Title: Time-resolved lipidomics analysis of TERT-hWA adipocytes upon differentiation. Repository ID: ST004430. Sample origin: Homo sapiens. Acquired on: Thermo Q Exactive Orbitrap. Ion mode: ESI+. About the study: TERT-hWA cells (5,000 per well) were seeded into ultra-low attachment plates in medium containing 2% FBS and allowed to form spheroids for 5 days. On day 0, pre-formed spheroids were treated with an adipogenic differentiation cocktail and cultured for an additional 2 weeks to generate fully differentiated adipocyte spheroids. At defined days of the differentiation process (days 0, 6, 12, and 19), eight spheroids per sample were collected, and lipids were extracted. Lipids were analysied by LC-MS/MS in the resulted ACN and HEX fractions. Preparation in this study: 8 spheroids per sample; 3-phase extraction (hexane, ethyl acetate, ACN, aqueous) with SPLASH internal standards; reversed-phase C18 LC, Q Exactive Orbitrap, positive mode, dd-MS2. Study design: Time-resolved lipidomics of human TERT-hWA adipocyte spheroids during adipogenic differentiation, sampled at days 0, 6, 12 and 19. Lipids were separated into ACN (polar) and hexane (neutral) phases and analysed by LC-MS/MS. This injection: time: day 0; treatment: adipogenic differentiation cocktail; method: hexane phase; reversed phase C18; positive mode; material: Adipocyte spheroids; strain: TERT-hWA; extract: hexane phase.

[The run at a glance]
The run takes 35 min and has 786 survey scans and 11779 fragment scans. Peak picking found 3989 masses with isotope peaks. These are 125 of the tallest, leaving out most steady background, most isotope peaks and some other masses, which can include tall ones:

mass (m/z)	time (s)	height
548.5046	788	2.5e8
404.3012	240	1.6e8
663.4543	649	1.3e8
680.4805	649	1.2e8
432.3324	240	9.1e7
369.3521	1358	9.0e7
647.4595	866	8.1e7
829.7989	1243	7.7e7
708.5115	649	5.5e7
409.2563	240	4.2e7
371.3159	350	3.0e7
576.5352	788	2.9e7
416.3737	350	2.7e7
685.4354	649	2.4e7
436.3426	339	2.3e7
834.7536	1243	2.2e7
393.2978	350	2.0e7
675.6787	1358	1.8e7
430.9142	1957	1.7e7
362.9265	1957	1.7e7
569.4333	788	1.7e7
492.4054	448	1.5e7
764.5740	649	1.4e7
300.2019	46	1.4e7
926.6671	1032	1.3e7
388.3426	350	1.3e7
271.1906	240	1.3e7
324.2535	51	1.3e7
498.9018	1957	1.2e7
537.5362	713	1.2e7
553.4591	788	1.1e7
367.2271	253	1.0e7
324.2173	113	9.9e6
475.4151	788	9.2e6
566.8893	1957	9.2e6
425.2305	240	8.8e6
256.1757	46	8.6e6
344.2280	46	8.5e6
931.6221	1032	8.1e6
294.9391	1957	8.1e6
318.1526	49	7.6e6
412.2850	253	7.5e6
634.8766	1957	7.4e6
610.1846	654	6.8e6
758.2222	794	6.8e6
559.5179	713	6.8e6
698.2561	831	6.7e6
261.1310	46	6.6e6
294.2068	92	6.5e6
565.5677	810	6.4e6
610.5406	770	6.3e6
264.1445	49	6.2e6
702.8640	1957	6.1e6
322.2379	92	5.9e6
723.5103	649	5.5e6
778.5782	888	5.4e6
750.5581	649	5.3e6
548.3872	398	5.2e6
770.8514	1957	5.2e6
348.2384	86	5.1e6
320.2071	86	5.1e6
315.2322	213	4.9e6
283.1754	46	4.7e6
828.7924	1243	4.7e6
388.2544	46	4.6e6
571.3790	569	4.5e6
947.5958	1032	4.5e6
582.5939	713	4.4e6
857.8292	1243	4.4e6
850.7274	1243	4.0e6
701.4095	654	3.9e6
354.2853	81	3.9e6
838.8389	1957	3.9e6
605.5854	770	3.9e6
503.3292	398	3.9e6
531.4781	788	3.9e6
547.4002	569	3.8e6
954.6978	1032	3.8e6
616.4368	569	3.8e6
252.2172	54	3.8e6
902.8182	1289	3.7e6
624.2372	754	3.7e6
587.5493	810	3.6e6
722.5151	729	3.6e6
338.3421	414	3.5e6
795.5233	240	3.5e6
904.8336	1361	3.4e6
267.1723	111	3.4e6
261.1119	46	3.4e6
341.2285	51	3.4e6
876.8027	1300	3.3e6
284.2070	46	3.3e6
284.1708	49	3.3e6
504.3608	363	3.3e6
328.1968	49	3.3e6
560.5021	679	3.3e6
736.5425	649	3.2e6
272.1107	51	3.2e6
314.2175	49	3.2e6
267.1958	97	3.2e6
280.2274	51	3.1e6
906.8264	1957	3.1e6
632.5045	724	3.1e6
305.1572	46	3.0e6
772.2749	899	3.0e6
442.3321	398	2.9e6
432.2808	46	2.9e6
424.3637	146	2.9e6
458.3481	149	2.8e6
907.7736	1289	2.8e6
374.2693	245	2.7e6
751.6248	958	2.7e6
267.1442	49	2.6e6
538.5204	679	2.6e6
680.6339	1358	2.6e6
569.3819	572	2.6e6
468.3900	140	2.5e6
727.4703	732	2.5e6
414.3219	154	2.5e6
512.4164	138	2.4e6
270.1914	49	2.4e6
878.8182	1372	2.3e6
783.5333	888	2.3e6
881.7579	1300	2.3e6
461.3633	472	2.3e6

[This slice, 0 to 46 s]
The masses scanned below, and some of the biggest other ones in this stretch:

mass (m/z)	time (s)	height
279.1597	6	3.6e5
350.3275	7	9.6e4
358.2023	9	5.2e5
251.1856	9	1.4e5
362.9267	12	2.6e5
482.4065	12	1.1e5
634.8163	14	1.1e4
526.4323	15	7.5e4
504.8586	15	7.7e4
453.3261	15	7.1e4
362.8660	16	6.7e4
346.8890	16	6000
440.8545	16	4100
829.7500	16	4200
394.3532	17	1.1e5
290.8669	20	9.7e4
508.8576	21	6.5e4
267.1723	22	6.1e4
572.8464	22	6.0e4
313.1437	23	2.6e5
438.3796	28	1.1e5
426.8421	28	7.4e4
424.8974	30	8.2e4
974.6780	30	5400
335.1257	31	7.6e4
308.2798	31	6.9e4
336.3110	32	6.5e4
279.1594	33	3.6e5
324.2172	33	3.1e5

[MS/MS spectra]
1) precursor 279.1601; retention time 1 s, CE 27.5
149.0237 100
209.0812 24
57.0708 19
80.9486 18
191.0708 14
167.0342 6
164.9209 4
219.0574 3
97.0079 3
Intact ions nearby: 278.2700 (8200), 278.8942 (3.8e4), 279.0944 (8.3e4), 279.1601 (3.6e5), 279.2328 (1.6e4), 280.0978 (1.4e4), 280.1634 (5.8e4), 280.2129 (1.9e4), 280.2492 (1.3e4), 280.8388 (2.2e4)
Ion C16H23O4+, likely [M+H]+ of C16H22O4; structure open. Likely class: Benzene and substituted derivatives.
Annotated peaks:
  209.0812 C11H13O4+ (C5H10 lost)
  191.0708 C11H11O3+ (C5H12O lost)
  167.0342 C8H7O4+
  149.0237 C8H5O3+
  57.0708 C4H9+
Candidates for C16H22O4 [M+H]+, with the chance of each:
  2-O-pentan-2-yl 1-O-propyl benzene-1,2-dicarboxylate, CCCOC(=O)c1ccccc1C(=O)OC(C)CCC (6%)
  Dibutyl phthalate, CCCCOC(=O)c1ccccc1C(=O)OCCCC (4%)
  Diisobutyl phthalate, CC(C)COC(=O)c1ccccc1C(=O)OCC(C)C (3%)
  none of these (87%)

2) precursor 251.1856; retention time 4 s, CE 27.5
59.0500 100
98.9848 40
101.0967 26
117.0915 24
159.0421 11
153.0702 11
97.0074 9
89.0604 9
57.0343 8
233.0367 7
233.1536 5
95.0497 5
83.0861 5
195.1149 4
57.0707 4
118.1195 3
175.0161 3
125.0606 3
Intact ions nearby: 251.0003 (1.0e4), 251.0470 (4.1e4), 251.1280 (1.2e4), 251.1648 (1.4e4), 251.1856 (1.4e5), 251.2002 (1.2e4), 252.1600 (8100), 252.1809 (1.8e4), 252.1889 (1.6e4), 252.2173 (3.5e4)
Ion C12H27O5+, likely [M+H]+ of C12H26O5; structure open. Likely class: Organooxygen compounds.
Annotated peaks:
  117.0915 C6H13O2+
  101.0967 C6H13O+
  95.0497 C6H7O+
  89.0604 C4H9O2+
  83.0861 C6H11+
  59.0500 C3H7O+
  57.0343 C3H5O+
Candidates for C12H26O5 [M+H]+, with the chance of each:
  Tetrapropylene glycol, CC(O)COC(C)COC(C)COC(C)CO (31%)
  1-[2-[2-(2-hydroxypropoxy)propoxy]propoxy]propan-2-ol, CC(O)COCC(C)OCC(C)OCC(C)O (6%)
  3-[3-[3-(3-hydroxypropoxy)propoxy]propoxy]propan-1-ol, OCCCOCCCOCCCOCCCO (5%)
  CC(O)COC(C)COCC(C)OCC(C)O (3%)
  none of these (55%)

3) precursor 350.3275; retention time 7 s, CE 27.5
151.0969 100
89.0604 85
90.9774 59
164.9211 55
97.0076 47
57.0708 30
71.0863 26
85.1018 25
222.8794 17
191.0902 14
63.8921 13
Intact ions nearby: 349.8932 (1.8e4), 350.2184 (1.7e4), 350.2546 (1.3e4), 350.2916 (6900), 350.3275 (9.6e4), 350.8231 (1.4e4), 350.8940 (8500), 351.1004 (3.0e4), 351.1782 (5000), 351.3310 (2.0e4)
Ion C19H44NO4+, likely [M+NH4]+ of C19H40O4; structure open. Likely class: Organooxygen compounds.
Annotated peaks:
  151.0969 C6H15O4+
  85.1018 C6H13+
  71.0863 C5H11+
  57.0708 C4H9+
Candidates for C19H40O4 [M+NH4]+, with the chance of each:
  2-[2-(2-tridecoxyethoxy)ethoxy]ethanol, CCCCCCCCCCCCCOCCOCCOCCO (49%)
  2-[2-(2-tridecan-2-yloxyethoxy)ethoxy]ethanol, CCCCCCCCCCCC(C)OCCOCCOCCO (5%)
  none of these (46%)

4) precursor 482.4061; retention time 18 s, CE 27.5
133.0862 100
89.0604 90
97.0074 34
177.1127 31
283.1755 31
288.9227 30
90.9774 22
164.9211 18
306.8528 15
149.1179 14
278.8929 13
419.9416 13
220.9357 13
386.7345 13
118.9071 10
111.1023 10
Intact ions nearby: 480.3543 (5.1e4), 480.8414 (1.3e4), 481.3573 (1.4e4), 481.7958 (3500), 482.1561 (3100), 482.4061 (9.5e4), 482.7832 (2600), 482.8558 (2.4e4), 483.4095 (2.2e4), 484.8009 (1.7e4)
Ion C25H56NO7+, likely [M+NH4]+ of C25H52O7; structure open. Likely class: Organooxygen compounds.
Annotated peaks:
  283.1755 C12H27O7+
  149.1179 C7H17O3+
Candidates for C25H52O7 [M+NH4]+, with the chance of each:
  CCCCCCCCCCCCCOCCOCCOCCOCCOCCOCCO (29%)
  CC(C)CCCCCCCCCCOCCOCCOCCOCCOCCOCCO (4%)
  CCCCCCCCCCCC(C)OCCOCCOCCOCCOCCOCCO (in silico) (4%)
  none of these (63%)

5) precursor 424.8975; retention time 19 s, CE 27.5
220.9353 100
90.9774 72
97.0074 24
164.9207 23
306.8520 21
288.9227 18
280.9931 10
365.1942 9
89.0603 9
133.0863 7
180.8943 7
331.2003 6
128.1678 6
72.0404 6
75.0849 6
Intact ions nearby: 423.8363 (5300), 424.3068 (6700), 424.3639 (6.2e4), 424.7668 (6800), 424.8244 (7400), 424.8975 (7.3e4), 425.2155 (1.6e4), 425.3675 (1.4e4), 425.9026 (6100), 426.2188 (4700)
Likely inorganic or metal-containing ion. A better scan would help confirm this.

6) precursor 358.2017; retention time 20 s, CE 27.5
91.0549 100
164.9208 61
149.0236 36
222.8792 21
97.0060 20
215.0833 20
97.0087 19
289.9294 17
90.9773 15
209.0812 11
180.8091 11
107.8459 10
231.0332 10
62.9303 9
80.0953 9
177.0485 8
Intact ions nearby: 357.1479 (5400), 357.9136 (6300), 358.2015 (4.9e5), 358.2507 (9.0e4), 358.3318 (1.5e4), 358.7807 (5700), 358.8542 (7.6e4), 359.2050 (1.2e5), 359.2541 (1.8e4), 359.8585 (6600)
Tentative composition C21H28NO4+. A better scan would help confirm this. Much of the strong signal is not assigned to this ion.

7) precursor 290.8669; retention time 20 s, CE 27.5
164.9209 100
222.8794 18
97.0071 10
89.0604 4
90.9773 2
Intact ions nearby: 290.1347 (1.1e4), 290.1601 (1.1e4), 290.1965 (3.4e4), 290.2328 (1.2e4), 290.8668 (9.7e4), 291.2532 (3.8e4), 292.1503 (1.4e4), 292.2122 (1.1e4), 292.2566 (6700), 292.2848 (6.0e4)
Likely inorganic or metal-containing ion.

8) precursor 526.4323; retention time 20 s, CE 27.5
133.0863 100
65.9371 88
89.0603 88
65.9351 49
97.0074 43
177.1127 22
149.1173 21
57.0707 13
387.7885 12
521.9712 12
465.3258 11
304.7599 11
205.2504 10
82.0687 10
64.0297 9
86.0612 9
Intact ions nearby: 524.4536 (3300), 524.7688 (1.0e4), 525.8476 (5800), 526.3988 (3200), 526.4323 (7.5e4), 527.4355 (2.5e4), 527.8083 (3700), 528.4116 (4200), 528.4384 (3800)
Ion C27H60NO8+, likely [M+NH4]+ of C27H56O8; structure open. Likely class: Organooxygen compounds.
Annotated peaks:
  149.1173 C7H17O3+
  57.0707 C4H9+
Candidates for C27H56O8 [M+NH4]+, with the chance of each:
  CCCCCCCCCCCCCOCCOCCOCCOCCOCCOCCOCCO (28%)
  CC(C)CCCCCCCCCCOCCOCCOCCOCCOCCOCCOCCO (6%)
  none of these (66%)

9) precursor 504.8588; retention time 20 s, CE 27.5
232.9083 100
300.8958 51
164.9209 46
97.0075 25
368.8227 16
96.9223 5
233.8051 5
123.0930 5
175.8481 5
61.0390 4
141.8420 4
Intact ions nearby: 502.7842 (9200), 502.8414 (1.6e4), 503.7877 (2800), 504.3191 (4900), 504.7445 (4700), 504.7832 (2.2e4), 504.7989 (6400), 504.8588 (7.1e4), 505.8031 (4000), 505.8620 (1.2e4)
Likely inorganic or metal-containing ion.

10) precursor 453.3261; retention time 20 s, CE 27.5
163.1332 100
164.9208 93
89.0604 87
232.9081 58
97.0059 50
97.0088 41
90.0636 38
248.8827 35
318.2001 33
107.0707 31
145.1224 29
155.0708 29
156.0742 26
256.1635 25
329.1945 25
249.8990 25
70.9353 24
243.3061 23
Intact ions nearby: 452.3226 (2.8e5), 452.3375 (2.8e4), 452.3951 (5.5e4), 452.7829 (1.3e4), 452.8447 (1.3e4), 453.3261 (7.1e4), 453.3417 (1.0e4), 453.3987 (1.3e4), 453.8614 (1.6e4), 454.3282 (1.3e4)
Composition C22H46NO8+; not identified further. What was isolated is the M+1 isotope of that ion.

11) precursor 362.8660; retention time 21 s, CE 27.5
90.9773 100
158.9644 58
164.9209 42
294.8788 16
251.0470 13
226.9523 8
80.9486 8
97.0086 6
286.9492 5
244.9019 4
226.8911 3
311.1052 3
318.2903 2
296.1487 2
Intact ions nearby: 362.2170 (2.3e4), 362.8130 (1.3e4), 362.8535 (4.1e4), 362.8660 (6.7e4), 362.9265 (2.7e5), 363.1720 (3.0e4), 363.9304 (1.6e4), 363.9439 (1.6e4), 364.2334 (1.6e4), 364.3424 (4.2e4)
Likely inorganic or metal-containing ion. The spectrum may be mixed.

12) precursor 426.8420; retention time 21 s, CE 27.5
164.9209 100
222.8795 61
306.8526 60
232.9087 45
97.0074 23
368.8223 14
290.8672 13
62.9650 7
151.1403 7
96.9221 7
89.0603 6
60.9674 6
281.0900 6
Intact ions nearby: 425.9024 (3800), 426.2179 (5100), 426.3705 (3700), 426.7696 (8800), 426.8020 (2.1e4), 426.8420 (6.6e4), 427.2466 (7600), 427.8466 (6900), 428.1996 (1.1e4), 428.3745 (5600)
Likely inorganic or metal-containing ion.

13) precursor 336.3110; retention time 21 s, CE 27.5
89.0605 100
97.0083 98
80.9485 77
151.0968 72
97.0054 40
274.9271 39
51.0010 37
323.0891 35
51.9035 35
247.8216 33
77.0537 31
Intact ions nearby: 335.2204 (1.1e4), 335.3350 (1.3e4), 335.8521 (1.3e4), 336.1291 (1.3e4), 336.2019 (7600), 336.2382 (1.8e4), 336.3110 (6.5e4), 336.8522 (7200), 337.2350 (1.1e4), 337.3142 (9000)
Composition C18H42NO4+; not identified further. A better scan would help confirm this. Much of the strong signal is not assigned to this ion. The spectrum may be mixed.

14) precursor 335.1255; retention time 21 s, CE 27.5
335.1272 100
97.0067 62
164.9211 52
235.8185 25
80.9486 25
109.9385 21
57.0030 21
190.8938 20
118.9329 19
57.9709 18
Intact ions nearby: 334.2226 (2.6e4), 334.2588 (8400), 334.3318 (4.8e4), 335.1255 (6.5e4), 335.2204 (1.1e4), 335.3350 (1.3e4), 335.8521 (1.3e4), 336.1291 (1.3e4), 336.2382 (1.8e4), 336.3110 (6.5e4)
Composition C19H20NaO4+; not identified further. Another ion of the same compound would help confirm this. Much of the strong signal is not assigned to this ion.

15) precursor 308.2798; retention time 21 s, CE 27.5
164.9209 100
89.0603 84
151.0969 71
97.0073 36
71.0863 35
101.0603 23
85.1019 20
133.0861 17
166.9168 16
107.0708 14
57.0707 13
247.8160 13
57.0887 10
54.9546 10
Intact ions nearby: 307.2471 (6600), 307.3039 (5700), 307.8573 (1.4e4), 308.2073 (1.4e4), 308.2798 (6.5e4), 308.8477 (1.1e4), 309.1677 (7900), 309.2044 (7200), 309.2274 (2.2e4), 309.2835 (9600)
Ion C16H38NO4+, likely [M+NH4]+ of C16H34O4; structure open. Likely class: Organooxygen compounds.
Annotated peaks:
  151.0969 C6H15O4+
  107.0708 C4H11O3+
  101.0603 C5H9O2+
  85.1019 C6H13+
  71.0863 C5H11+
  57.0707 C4H9+
Candidates for C16H34O4 [M+NH4]+, with the chance of each:
  2-[2-(2-decoxyethoxy)ethoxy]ethanol, CCCCCCCCCCOCCOCCOCCO (22%)
  2-[2-(2-decan-2-yloxyethoxy)ethoxy]ethanol, CCCCCCCCC(C)OCCOCCOCCO (16%)
  2-[2-[2-(3-methylnonoxy)ethoxy]ethoxy]ethanol, CCCCCCC(C)CCOCCOCCOCCO (3%)
  2-[2-(2-decan-3-yloxyethoxy)ethoxy]ethanol, CCCCCCCC(CC)OCCOCCOCCO (3%)
  none of these (56%)

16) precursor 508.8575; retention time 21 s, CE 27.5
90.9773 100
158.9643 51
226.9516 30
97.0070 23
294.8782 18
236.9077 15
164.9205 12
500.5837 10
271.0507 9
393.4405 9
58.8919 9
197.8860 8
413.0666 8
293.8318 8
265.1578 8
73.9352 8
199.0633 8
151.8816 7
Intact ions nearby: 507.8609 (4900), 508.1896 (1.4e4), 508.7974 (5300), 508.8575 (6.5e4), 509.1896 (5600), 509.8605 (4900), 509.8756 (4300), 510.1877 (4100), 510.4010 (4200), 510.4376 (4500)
Likely inorganic or metal-containing ion.

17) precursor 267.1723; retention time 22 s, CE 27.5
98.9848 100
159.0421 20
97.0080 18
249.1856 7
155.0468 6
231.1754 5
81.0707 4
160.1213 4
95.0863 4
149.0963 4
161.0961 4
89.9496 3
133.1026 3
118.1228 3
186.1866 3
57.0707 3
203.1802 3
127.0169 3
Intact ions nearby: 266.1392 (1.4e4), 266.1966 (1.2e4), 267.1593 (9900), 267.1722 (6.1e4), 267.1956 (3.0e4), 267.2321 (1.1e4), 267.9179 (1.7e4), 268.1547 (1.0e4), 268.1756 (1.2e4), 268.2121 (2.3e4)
[M+H]+ of C12H27O4P; probably Tributyl phosphate, CCCCOP(=O)(OCCCC)OCCCC or a near isomer. Likely class: Organic phosphoric acids and derivatives. The spectrum may be mixed.
Annotated peaks:
  155.0468 C4H12O4P+
  98.9848 H4O4P+
  95.0863 C7H11+
  81.0707 C6H9+
Candidates for C12H27O4P [M+H]+, with the chance of each:
  Tributyl phosphate, CCCCOP(=O)(OCCCC)OCCCC (39%)
  Triisobutyl phosphate, CC(C)COP(=O)(OCC(C)C)OCC(C)C (4%)
  none of these (57%)

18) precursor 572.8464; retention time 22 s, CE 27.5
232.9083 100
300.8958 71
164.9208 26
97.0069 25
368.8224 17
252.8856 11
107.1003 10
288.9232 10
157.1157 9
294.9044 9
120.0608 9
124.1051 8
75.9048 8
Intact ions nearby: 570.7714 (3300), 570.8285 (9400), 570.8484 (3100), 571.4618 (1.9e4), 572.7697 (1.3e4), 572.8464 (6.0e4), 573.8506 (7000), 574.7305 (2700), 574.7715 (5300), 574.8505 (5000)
Likely inorganic or metal-containing ion.

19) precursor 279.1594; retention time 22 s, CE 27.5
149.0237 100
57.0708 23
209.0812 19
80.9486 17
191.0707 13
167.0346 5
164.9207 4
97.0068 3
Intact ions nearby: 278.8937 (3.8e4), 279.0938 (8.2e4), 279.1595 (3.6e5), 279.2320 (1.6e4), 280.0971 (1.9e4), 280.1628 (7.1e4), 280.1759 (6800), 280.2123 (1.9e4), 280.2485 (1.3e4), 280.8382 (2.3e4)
Ion C16H23O4+, likely [M+H]+ of C16H22O4; structure open. Likely class: Benzene and substituted derivatives.
Annotated peaks:
  209.0812 C11H13O4+ (C5H10 lost)
  191.0707 C11H11O3+ (C5H12O lost)
  167.0346 C8H7O4+
  149.0237 C8H5O3+
  57.0708 C4H9+
Candidates for C16H22O4 [M+H]+, with the chance of each:
  2-O-pentan-2-yl 1-O-propyl benzene-1,2-dicarboxylate, CCCOC(=O)c1ccccc1C(=O)OC(C)CCC (6%)
  Dibutyl phthalate, CCCCOC(=O)c1ccccc1C(=O)OCCCC (4%)
  Diisobutyl phthalate, CC(C)COC(=O)c1ccccc1C(=O)OCC(C)C (3%)
  none of these (87%)

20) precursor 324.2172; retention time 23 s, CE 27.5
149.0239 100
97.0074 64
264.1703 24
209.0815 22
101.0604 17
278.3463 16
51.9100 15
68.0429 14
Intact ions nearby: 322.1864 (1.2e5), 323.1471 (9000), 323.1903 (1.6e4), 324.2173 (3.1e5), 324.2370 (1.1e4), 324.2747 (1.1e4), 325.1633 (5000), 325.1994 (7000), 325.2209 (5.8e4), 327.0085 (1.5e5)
Ion C18H30NO4+, likely [M+NH4]+ of C18H26O4; structure open. Likely class: Benzene and substituted derivatives. A better scan would help confirm this.
Annotated peaks:
  209.0815 C11H13O4+
  149.0239 C8H5O3+
  101.0604 C5H9O2+

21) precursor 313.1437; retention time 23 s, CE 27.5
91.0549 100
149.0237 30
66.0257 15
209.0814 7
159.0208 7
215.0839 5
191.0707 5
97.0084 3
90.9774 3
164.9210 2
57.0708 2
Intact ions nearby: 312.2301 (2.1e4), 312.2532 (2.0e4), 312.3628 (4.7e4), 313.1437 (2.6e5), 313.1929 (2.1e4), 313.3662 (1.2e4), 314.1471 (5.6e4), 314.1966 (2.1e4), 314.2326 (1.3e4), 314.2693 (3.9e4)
[M+H]+ of C19H20O4; probably Benzyl butyl phthalate, CCCCOC(=O)c1ccccc1C(=O)OCc1ccccc1 or a near isomer. Likely class: Benzene and substituted derivatives.
Annotated peaks:
  209.0814 C11H13O4+
  191.0707 C11H11O3+
  149.0237 C8H5O3+
  91.0549 C7H7+

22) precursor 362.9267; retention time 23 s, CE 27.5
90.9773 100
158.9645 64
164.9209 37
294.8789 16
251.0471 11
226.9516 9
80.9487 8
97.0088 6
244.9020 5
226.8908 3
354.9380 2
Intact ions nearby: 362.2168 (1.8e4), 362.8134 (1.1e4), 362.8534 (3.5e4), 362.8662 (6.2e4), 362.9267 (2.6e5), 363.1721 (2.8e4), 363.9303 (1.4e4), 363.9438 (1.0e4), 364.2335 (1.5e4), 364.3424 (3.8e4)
Likely salt cluster ion.

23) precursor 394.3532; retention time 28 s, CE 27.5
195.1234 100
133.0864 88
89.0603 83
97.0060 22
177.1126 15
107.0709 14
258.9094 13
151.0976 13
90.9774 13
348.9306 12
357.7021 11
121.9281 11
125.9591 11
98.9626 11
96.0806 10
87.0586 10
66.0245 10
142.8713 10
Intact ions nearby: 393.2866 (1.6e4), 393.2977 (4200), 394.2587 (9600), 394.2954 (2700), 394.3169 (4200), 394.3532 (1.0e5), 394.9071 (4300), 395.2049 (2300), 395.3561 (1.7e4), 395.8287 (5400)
Ion C21H48NO5+, likely [M+NH4]+ of C21H44O5; structure open. Likely class: Organooxygen compounds.
Annotated peaks:
  195.1234 C8H19O5+
  151.0976 C6H15O4+
  107.0709 C4H11O3+
Candidates for C21H44O5 [M+NH4]+, with the chance of each:
  2-[2-[2-(2-tridecoxyethoxy)ethoxy]ethoxy]ethanol, CCCCCCCCCCCCCOCCOCCOCCOCCO (13%)
  2-[2-[2-(2-tridecan-7-yloxyethoxy)ethoxy]ethoxy]ethanol, CCCCCCC(CCCCCC)OCCOCCOCCOCCO (6%)
  CCCCCCCCCCCC(C)OCCOCCOCCOCCO (in silico) (4%)
  none of these (77%)

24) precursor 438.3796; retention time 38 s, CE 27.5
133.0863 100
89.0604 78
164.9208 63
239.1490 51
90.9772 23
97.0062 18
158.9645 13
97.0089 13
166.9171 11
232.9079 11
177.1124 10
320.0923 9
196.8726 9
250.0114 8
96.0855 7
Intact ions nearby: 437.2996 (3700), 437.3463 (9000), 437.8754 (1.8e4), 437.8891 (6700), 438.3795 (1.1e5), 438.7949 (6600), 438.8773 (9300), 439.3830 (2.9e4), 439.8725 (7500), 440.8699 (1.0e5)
Ion C23H52NO6+, likely [M+NH4]+ of C23H48O6; structure open. Likely class: Organooxygen compounds.
Annotated peaks:
  239.1490 C10H23O6+
Candidates for C23H48O6 [M+NH4]+, with the chance of each:
  2-[2-[2-[2-(2-tridecoxyethoxy)ethoxy]ethoxy]ethoxy]ethanol, CCCCCCCCCCCCCOCCOCCOCCOCCOCCO (31%)
  CCCCCCCCCCCC(C)OCCOCCOCCOCCOCCO (in silico) (5%)
  none of these (64%)

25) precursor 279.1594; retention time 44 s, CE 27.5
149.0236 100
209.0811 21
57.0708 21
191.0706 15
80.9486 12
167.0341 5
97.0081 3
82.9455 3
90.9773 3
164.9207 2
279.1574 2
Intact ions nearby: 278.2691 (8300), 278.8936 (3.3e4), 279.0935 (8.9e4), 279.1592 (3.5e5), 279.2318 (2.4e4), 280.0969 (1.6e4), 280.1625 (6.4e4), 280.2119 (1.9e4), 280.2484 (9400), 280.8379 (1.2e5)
Ion C16H23O4+, likely [M+H]+ of C16H22O4; structure open. Likely class: Benzene and substituted derivatives.
Annotated peaks:
  279.1574 C16H23O4+ (precursor)
  209.0811 C11H13O4+ (C5H10 lost)
  191.0706 C11H11O3+ (C5H12O lost)
  167.0341 C8H7O4+
  149.0236 C8H5O3+
  57.0708 C4H9+
Candidates for C16H22O4 [M+H]+, with the chance of each:
  2-O-pentan-2-yl 1-O-propyl benzene-1,2-dicarboxylate, CCCOC(=O)c1ccccc1C(=O)OC(C)CCC (6%)
  Dibutyl phthalate, CCCCOC(=O)c1ccccc1C(=O)OCCCC (4%)
  Diisobutyl phthalate, CC(C)COC(=O)c1ccccc1C(=O)OCC(C)C (3%)
  none of these (87%)

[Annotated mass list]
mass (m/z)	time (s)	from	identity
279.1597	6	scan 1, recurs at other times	probably C16H22O4 [M+H]+ (perhaps background, or a peak's tail)
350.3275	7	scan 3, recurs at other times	probably C19H40O4 [M+NH4]+ (perhaps background, or a peak's tail)
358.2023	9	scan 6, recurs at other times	tentatively C21H28NO4+ (the spectrum may be mixed) (perhaps background, or a peak's tail)
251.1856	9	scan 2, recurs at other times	probably C12H26O5 [M+H]+ (perhaps background, or a peak's tail)
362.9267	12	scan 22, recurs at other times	probably a salt cluster ion (perhaps background, or a peak's tail)
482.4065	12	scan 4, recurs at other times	probably C25H52O7 [M+NH4]+ (perhaps background, or a peak's tail)
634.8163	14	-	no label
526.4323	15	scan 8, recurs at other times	probably C27H56O8 [M+NH4]+ (perhaps background, or a peak's tail)
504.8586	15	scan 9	probably an inorganic or metal-containing ion
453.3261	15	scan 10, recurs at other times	perhaps an isotope peak of C22H46NO8+ (perhaps background, or a peak's tail)
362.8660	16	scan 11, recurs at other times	probably an inorganic or metal-containing ion (perhaps background, or a peak's tail)
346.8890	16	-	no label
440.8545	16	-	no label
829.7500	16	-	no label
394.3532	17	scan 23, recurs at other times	probably C21H44O5 [M+NH4]+ (perhaps background, or a peak's tail)
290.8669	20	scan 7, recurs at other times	probably an inorganic or metal-containing ion (perhaps background, or a peak's tail)
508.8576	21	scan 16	probably an inorganic or metal-containing ion
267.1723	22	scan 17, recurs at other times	likely Tributyl phosphate or an isomer, C12H27O4P [M+H]+ (the spectrum may be mixed), usually a lab contaminant (perhaps background, or a peak's tail)
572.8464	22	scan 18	probably an inorganic or metal-containing ion
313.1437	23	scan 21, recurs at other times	likely Benzyl butyl phthalate or an isomer, C19H20O4 [M+H]+, usually a lab contaminant (perhaps background, or a peak's tail)
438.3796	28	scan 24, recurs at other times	probably C23H48O6 [M+NH4]+ (perhaps background, or a peak's tail)
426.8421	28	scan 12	probably an inorganic or metal-containing ion
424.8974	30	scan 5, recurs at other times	probably an inorganic or metal-containing ion (perhaps background, or a peak's tail)
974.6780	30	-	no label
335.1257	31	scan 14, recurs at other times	probably C19H20NaO4+ (the spectrum may be mixed) (perhaps background, or a peak's tail)
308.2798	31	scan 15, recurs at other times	probably C16H34O4 [M+NH4]+ (perhaps background, or a peak's tail)
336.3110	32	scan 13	probably C18H42NO4+ (the spectrum may be mixed)
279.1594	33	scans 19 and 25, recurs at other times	probably C16H22O4 [M+H]+ (perhaps background, or a peak's tail)
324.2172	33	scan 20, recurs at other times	probably C18H26O4 [M+NH4]+ (perhaps background, or a peak's tail)